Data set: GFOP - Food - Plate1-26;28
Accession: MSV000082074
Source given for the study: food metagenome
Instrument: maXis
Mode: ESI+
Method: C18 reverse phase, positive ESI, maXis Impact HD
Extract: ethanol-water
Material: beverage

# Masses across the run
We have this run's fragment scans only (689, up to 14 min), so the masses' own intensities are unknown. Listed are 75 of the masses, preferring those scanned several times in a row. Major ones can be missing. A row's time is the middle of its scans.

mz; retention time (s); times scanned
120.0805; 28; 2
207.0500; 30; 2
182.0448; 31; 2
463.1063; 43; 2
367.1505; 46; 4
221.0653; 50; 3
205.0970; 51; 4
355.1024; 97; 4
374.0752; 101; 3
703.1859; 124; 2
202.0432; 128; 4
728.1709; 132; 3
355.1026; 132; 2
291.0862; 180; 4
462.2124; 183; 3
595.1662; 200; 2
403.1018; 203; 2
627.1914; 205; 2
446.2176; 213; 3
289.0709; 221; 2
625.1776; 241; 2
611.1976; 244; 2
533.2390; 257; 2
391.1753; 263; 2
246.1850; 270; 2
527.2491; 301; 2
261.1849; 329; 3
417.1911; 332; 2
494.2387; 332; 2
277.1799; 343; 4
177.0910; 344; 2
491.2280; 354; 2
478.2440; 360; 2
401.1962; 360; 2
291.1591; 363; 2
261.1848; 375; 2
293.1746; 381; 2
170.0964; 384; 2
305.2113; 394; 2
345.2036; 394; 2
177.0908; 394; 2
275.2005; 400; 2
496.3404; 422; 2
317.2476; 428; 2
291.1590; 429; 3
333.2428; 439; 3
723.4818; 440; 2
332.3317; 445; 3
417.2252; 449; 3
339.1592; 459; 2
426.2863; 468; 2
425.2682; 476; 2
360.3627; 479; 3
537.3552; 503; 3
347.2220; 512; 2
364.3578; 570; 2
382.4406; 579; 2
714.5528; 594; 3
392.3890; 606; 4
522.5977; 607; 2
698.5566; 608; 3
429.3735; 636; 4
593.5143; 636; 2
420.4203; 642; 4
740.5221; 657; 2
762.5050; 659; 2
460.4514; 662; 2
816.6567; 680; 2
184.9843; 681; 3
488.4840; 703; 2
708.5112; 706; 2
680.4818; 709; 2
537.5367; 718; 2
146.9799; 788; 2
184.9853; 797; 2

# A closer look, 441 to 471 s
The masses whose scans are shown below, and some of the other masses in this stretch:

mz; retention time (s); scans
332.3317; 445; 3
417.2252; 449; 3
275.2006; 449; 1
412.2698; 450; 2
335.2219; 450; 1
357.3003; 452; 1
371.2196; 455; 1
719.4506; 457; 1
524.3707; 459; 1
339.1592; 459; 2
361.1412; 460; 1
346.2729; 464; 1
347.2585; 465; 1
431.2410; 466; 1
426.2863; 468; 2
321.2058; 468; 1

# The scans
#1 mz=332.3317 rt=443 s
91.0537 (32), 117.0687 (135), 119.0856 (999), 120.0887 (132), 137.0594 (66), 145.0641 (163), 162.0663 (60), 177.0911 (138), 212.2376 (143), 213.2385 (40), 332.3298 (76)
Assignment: [M]+ of C23H42N; a weak lead is dodecyl-[(4-ethylphenyl)methyl]-dimethylazanium, CCCCCCCCCCCC[N+](C)(C)Cc1ccc(CC)cc1 or something close to it. (p = 0.67). Likely class: Benzene and substituted derivatives. A better scan would help confirm this.
Assigned peaks:
332.3298 = precursor
212.2376 = C14H30N+
119.0856 = C9H11+
117.0687 = C9H9+

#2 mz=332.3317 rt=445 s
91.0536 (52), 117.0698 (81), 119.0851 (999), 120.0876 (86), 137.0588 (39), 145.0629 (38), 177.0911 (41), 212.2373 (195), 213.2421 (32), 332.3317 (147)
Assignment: [M]+ of C23H42N; a weak lead is dodecyl-[(4-ethylphenyl)methyl]-dimethylazanium, CCCCCCCCCCCC[N+](C)(C)Cc1ccc(CC)cc1 or something close to it. (p = 0.59).
Assigned peaks:
332.3317 = precursor
212.2373 = C14H30N+
119.0851 = C9H11+
117.0698 = C9H9+
91.0536 = C7H7+

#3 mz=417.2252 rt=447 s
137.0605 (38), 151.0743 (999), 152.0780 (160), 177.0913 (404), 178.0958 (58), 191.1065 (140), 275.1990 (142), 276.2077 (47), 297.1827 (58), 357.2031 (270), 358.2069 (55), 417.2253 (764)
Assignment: Likely CCCCCC(CC(CCc1ccc(OC)c(OC)c1)OC(C)=O)OC(C)=O or a close isomer (C22H34O6, [M+Na]+). (p = 0.73). Likely class: Fatty Acyls.
Assigned peaks:
417.2253 = precursor
357.2031 = C20H30NaO4+ loss of C2H4O2
297.1827 = C18H26NaO2+
275.1990 = C18H27O2+
191.1065 = C12H15O2+
177.0913 = C11H13O2+
151.0743 = C9H11O2+

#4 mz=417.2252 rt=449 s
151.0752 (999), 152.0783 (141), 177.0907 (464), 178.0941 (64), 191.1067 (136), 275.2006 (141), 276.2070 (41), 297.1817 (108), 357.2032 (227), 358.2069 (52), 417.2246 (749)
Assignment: Likely CCCCCC(CC(CCc1ccc(OC)c(OC)c1)OC(C)=O)OC(C)=O or a close isomer (C22H34O6, [M+Na]+). (p = 0.73).
Assigned peaks:
417.2246 = precursor
357.2032 = C20H30NaO4+ loss of C2H4O2
297.1817 = C18H26NaO2+
275.2006 = C18H27O2+
191.1067 = C12H15O2+
177.0907 = C11H13O2+
151.0752 = C9H11O2+

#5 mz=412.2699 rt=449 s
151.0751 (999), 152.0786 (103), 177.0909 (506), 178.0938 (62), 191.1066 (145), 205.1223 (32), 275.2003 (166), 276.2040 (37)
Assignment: Appears at about the same time as scan 3, and the two masses fit one molecule, C22H34O6, as [M+Na]+ there and [M+NH4]+ here. Likely CCCCCC(CC(CCc1ccc(OC)c(OC)c1)OC(C)=O)OC(C)=O or a close isomer (C22H34O6, [M+NH4]+). (p = 0.76).
Assigned peaks:
275.2003 = C18H27O2+
191.1066 = C12H15O2+
177.0909 = C11H13O2+
151.0751 = C9H11O2+

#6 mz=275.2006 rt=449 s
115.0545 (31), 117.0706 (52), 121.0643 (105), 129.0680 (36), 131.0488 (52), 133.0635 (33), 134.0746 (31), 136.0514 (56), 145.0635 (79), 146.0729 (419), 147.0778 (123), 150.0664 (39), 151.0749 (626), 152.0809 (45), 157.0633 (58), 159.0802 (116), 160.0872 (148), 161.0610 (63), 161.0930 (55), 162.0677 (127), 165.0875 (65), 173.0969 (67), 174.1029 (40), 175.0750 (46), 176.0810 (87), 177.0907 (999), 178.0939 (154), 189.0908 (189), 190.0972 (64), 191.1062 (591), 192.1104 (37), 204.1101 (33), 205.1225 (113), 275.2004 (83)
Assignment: Composition C18H27O2+; not identified further. (p = 0.99).
Candidates for C18H28O3 [M+H-H2O]+, with the chance of each:
CCCCCCCC(O)C=Cc1ccc(OC)c(OC)c1 (in silico) 0.10
something else 0.90
Assigned peaks:
275.2004 = precursor
205.1225 = C13H17O2+ loss of C5H10
191.1062 = C12H15O2+ loss of C6H12
189.0908 = C12H13O2+ loss of C6H14
177.0907 = C11H13O2+ loss of C7H14
175.0750 = C11H11O2+
162.0677 = C10H10O2+•
160.0872 = C11H12O+•
159.0802 = C11H11O+
151.0749 = C9H11O2+
146.0729 = C10H10O+•
145.0635 = C10H9O+
131.0488 = C9H7O+
121.0643 = C8H9O+

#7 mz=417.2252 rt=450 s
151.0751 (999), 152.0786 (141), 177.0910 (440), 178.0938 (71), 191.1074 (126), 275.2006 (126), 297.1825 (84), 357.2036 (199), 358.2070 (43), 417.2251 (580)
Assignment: Likely CCCCCC(CC(CCc1ccc(OC)c(OC)c1)OC(C)=O)OC(C)=O or a close isomer (C22H34O6, [M+Na]+). (p = 0.73).
Assigned peaks:
417.2251 = precursor
357.2036 = C20H30NaO4+ loss of C2H4O2
297.1825 = C18H26NaO2+
275.2006 = C18H27O2+
177.0910 = C11H13O2+
151.0751 = C9H11O2+

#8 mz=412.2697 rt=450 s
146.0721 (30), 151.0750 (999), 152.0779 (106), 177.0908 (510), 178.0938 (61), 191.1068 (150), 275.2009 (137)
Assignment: Elutes with scan 3, and together they fit one molecule, C22H34O6, as [M+Na]+ there and [M+NH4]+ here. Likely CCCCCC(CC(CCc1ccc(OC)c(OC)c1)OC(C)=O)OC(C)=O or a close isomer (C22H34O6, [M+NH4]+). (p = 0.76). Likely class: Fatty Acyls.
Assigned peaks:
275.2009 = C18H27O2+
191.1068 = C12H15O2+
177.0908 = C11H13O2+
151.0750 = C9H11O2+

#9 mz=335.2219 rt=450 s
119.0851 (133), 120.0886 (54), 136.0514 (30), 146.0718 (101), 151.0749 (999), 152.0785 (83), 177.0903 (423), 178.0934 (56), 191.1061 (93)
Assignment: Composition C20H31O4+; not identified further. (p = 1.00).
Assigned peaks:
191.1061 = C12H15O2+
177.0903 = C11H13O2+
151.0749 = C9H11O2+
146.0718 = C10H10O+•
119.0851 = C9H11+

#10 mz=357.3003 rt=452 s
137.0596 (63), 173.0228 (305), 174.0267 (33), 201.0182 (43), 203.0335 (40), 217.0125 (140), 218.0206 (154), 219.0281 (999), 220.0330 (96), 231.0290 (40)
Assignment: Composition C21H41O4+; not identified further. A better scan would help confirm this. Some main peaks are unassigned, so the spectrum may be mixed.

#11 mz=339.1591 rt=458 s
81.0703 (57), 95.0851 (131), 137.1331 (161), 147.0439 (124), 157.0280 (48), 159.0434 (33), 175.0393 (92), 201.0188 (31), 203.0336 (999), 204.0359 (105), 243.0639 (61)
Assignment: Likely 8-geranyloxypsoralen, CC(C)=CCCC(C)=CCOc1c2occc2cc2ccc(=O)oc12 or a close isomer (C21H22O4, [M+H]+). (p = 0.71). Likely class: Coumarins and derivatives.
Candidates for C21H22O4 [M+H]+, with the chance of each:
8-geranyloxypsoralen, CC(C)=CCCC(C)=CCOc1c2occc2cc2ccc(=O)oc12 0.26
CC1=C(COc2c3occc3cc3ccc(=O)oc23)CC(C)(C)CC1 0.08
something else 0.66
Assigned peaks:
243.0639 = C14H11O4+ loss of C7H12
203.0336 = C11H7O4+
175.0393 = C10H7O3+
147.0439 = C9H7O2+
137.1331 = C10H17+
95.0851 = C7H11+
81.0703 = C6H9+

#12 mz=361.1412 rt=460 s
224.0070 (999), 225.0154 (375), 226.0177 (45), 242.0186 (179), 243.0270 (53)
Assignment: Comes out with scan 11, and together they fit one molecule, C21H22O4, as [M+H]+ there and [M+Na]+ here. [M+Na]+ of C21H22O4; a weak lead is 8-geranyloxypsoralen, CC(C)=CCCC(C)=CCOc1c2occc2cc2ccc(=O)oc12 or something close to it. (p = 0.65).
Candidates for C21H22O4 [M+Na]+, with the chance of each:
8-geranyloxypsoralen, CC(C)=CCCC(C)=CCOc1c2occc2cc2ccc(=O)oc12 0.23
Archangelin, CC1=C(COc2c3ccoc3cc3oc(=O)ccc23)CCC(C)(C)C1 0.06
Bergamottin, CC(C)=CCCC(C)=CCOc1c2ccoc2cc2oc(=O)ccc12 0.06
CC1=C(COc2c3occc3cc3ccc(=O)oc23)CC(C)(C)CC1 0.03
something else 0.62
Assigned peaks:
225.0154 = C11H6NaO4+

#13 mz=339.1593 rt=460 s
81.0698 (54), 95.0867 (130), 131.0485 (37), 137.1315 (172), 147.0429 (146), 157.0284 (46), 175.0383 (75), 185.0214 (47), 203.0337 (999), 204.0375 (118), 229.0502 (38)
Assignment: Likely 8-geranyloxypsoralen, CC(C)=CCCC(C)=CCOc1c2occc2cc2ccc(=O)oc12 or a close isomer (C21H22O4, [M+H]+). (p = 0.71). Likely class: Coumarins and derivatives.
Candidates for C21H22O4 [M+H]+, with the chance of each:
8-geranyloxypsoralen, CC(C)=CCCC(C)=CCOc1c2occc2cc2ccc(=O)oc12 0.26
CC1=C(COc2c3occc3cc3ccc(=O)oc23)CC(C)(C)CC1 0.08
something else 0.66
Assigned peaks:
203.0337 = C11H7O4+
175.0383 = C10H7O3+
147.0429 = C9H7O2+
137.1315 = C10H17+
81.0698 = C6H9+

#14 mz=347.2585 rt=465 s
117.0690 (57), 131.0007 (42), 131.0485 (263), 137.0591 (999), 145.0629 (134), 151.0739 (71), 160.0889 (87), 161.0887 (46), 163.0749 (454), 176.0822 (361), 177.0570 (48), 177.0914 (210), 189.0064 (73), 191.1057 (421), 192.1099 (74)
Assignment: Composition C22H35O3+; not identified further. (p = 1.00).
Assigned peaks:
191.1057 = C12H15O2+
177.0914 = C11H13O2+
176.0822 = C11H12O2+•
163.0749 = C10H11O2+
137.0591 = C8H9O2+
131.0485 = C9H7O+
117.0690 = C9H9+

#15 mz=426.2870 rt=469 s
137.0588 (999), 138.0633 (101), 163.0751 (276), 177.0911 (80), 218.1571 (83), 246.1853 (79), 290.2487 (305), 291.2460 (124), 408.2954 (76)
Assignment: [M+NH4]+ of C23H36O6; a weak lead is CCCCCCCC(CC(CCc1ccc(O)c(OC)c1)OC(C)=O)OC(C)=O or something close to it. (p = 0.57).
Assigned peaks:
246.1853 = C16H24NO+
177.0911 = C11H13O2+
163.0751 = C10H11O2+
137.0588 = C8H9O2+

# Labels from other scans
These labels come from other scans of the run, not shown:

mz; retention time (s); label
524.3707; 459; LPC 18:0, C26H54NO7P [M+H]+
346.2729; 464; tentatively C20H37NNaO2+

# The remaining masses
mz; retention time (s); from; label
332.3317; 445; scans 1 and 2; tentatively dodecyl-[(4-ethylphenyl)methyl]-dimethylazanium or an isomer, C23H42N [M]+, usually a lab contaminant
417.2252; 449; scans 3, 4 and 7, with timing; probably [M+Na]+ of the molecule that gives 412.2698 (likely CCCCCC(CC(CCc1ccc(OC)c(OC)c1)OC(C)=O)OC(C)=O or an isomer)
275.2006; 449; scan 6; C18H27O2+
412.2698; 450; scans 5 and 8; likely CCCCCC(CC(CCc1ccc(OC)c(OC)c1)OC(C)=O)OC(C)=O or an isomer, C22H34O6 [M+NH4]+
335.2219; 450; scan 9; C20H31O4+
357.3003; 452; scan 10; probably C21H41O4+ (the spectrum may be mixed)
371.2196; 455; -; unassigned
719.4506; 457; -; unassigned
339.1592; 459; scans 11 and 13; likely 8-geranyloxypsoralen or an isomer, C21H22O4 [M+H]+
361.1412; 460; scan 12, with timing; probably [M+Na]+ of the molecule that gives 339.1592 (likely 8-geranyloxypsoralen or an isomer)
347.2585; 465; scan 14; C22H35O3+
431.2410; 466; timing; probably [M+Na]+ of the molecule that gives 426.2863 (C23H36O6)
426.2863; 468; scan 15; tentatively CCCCCCCC(CC(CCc1ccc(O)c(OC)c1)OC(C)=O)OC(C)=O or an isomer, C23H36O6 [M+NH4]+
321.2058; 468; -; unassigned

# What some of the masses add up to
- At 450 s, 2 masses probably come from one molecule, likely CCCCCC(CC(CCc1ccc(OC)c(OC)c1)OC(C)=O)OC(C)=O or an isomer (C22H34O6): 412.2698 [M+NH4]+ and 417.2252 [M+Na]+.
- At 459 s, 2 masses probably come from one molecule, likely 8-geranyloxypsoralen or an isomer (C21H22O4): 339.1592 [M+H]+ and 361.1412 [M+Na]+.
- At 468 s, 2 masses probably come from one molecule, tentatively CCCCCCCC(CC(CCc1ccc(O)c(OC)c1)OC(C)=O)OC(C)=O or an isomer (C23H36O6): 426.2863 [M+NH4]+ and 431.2410 [M+Na]+.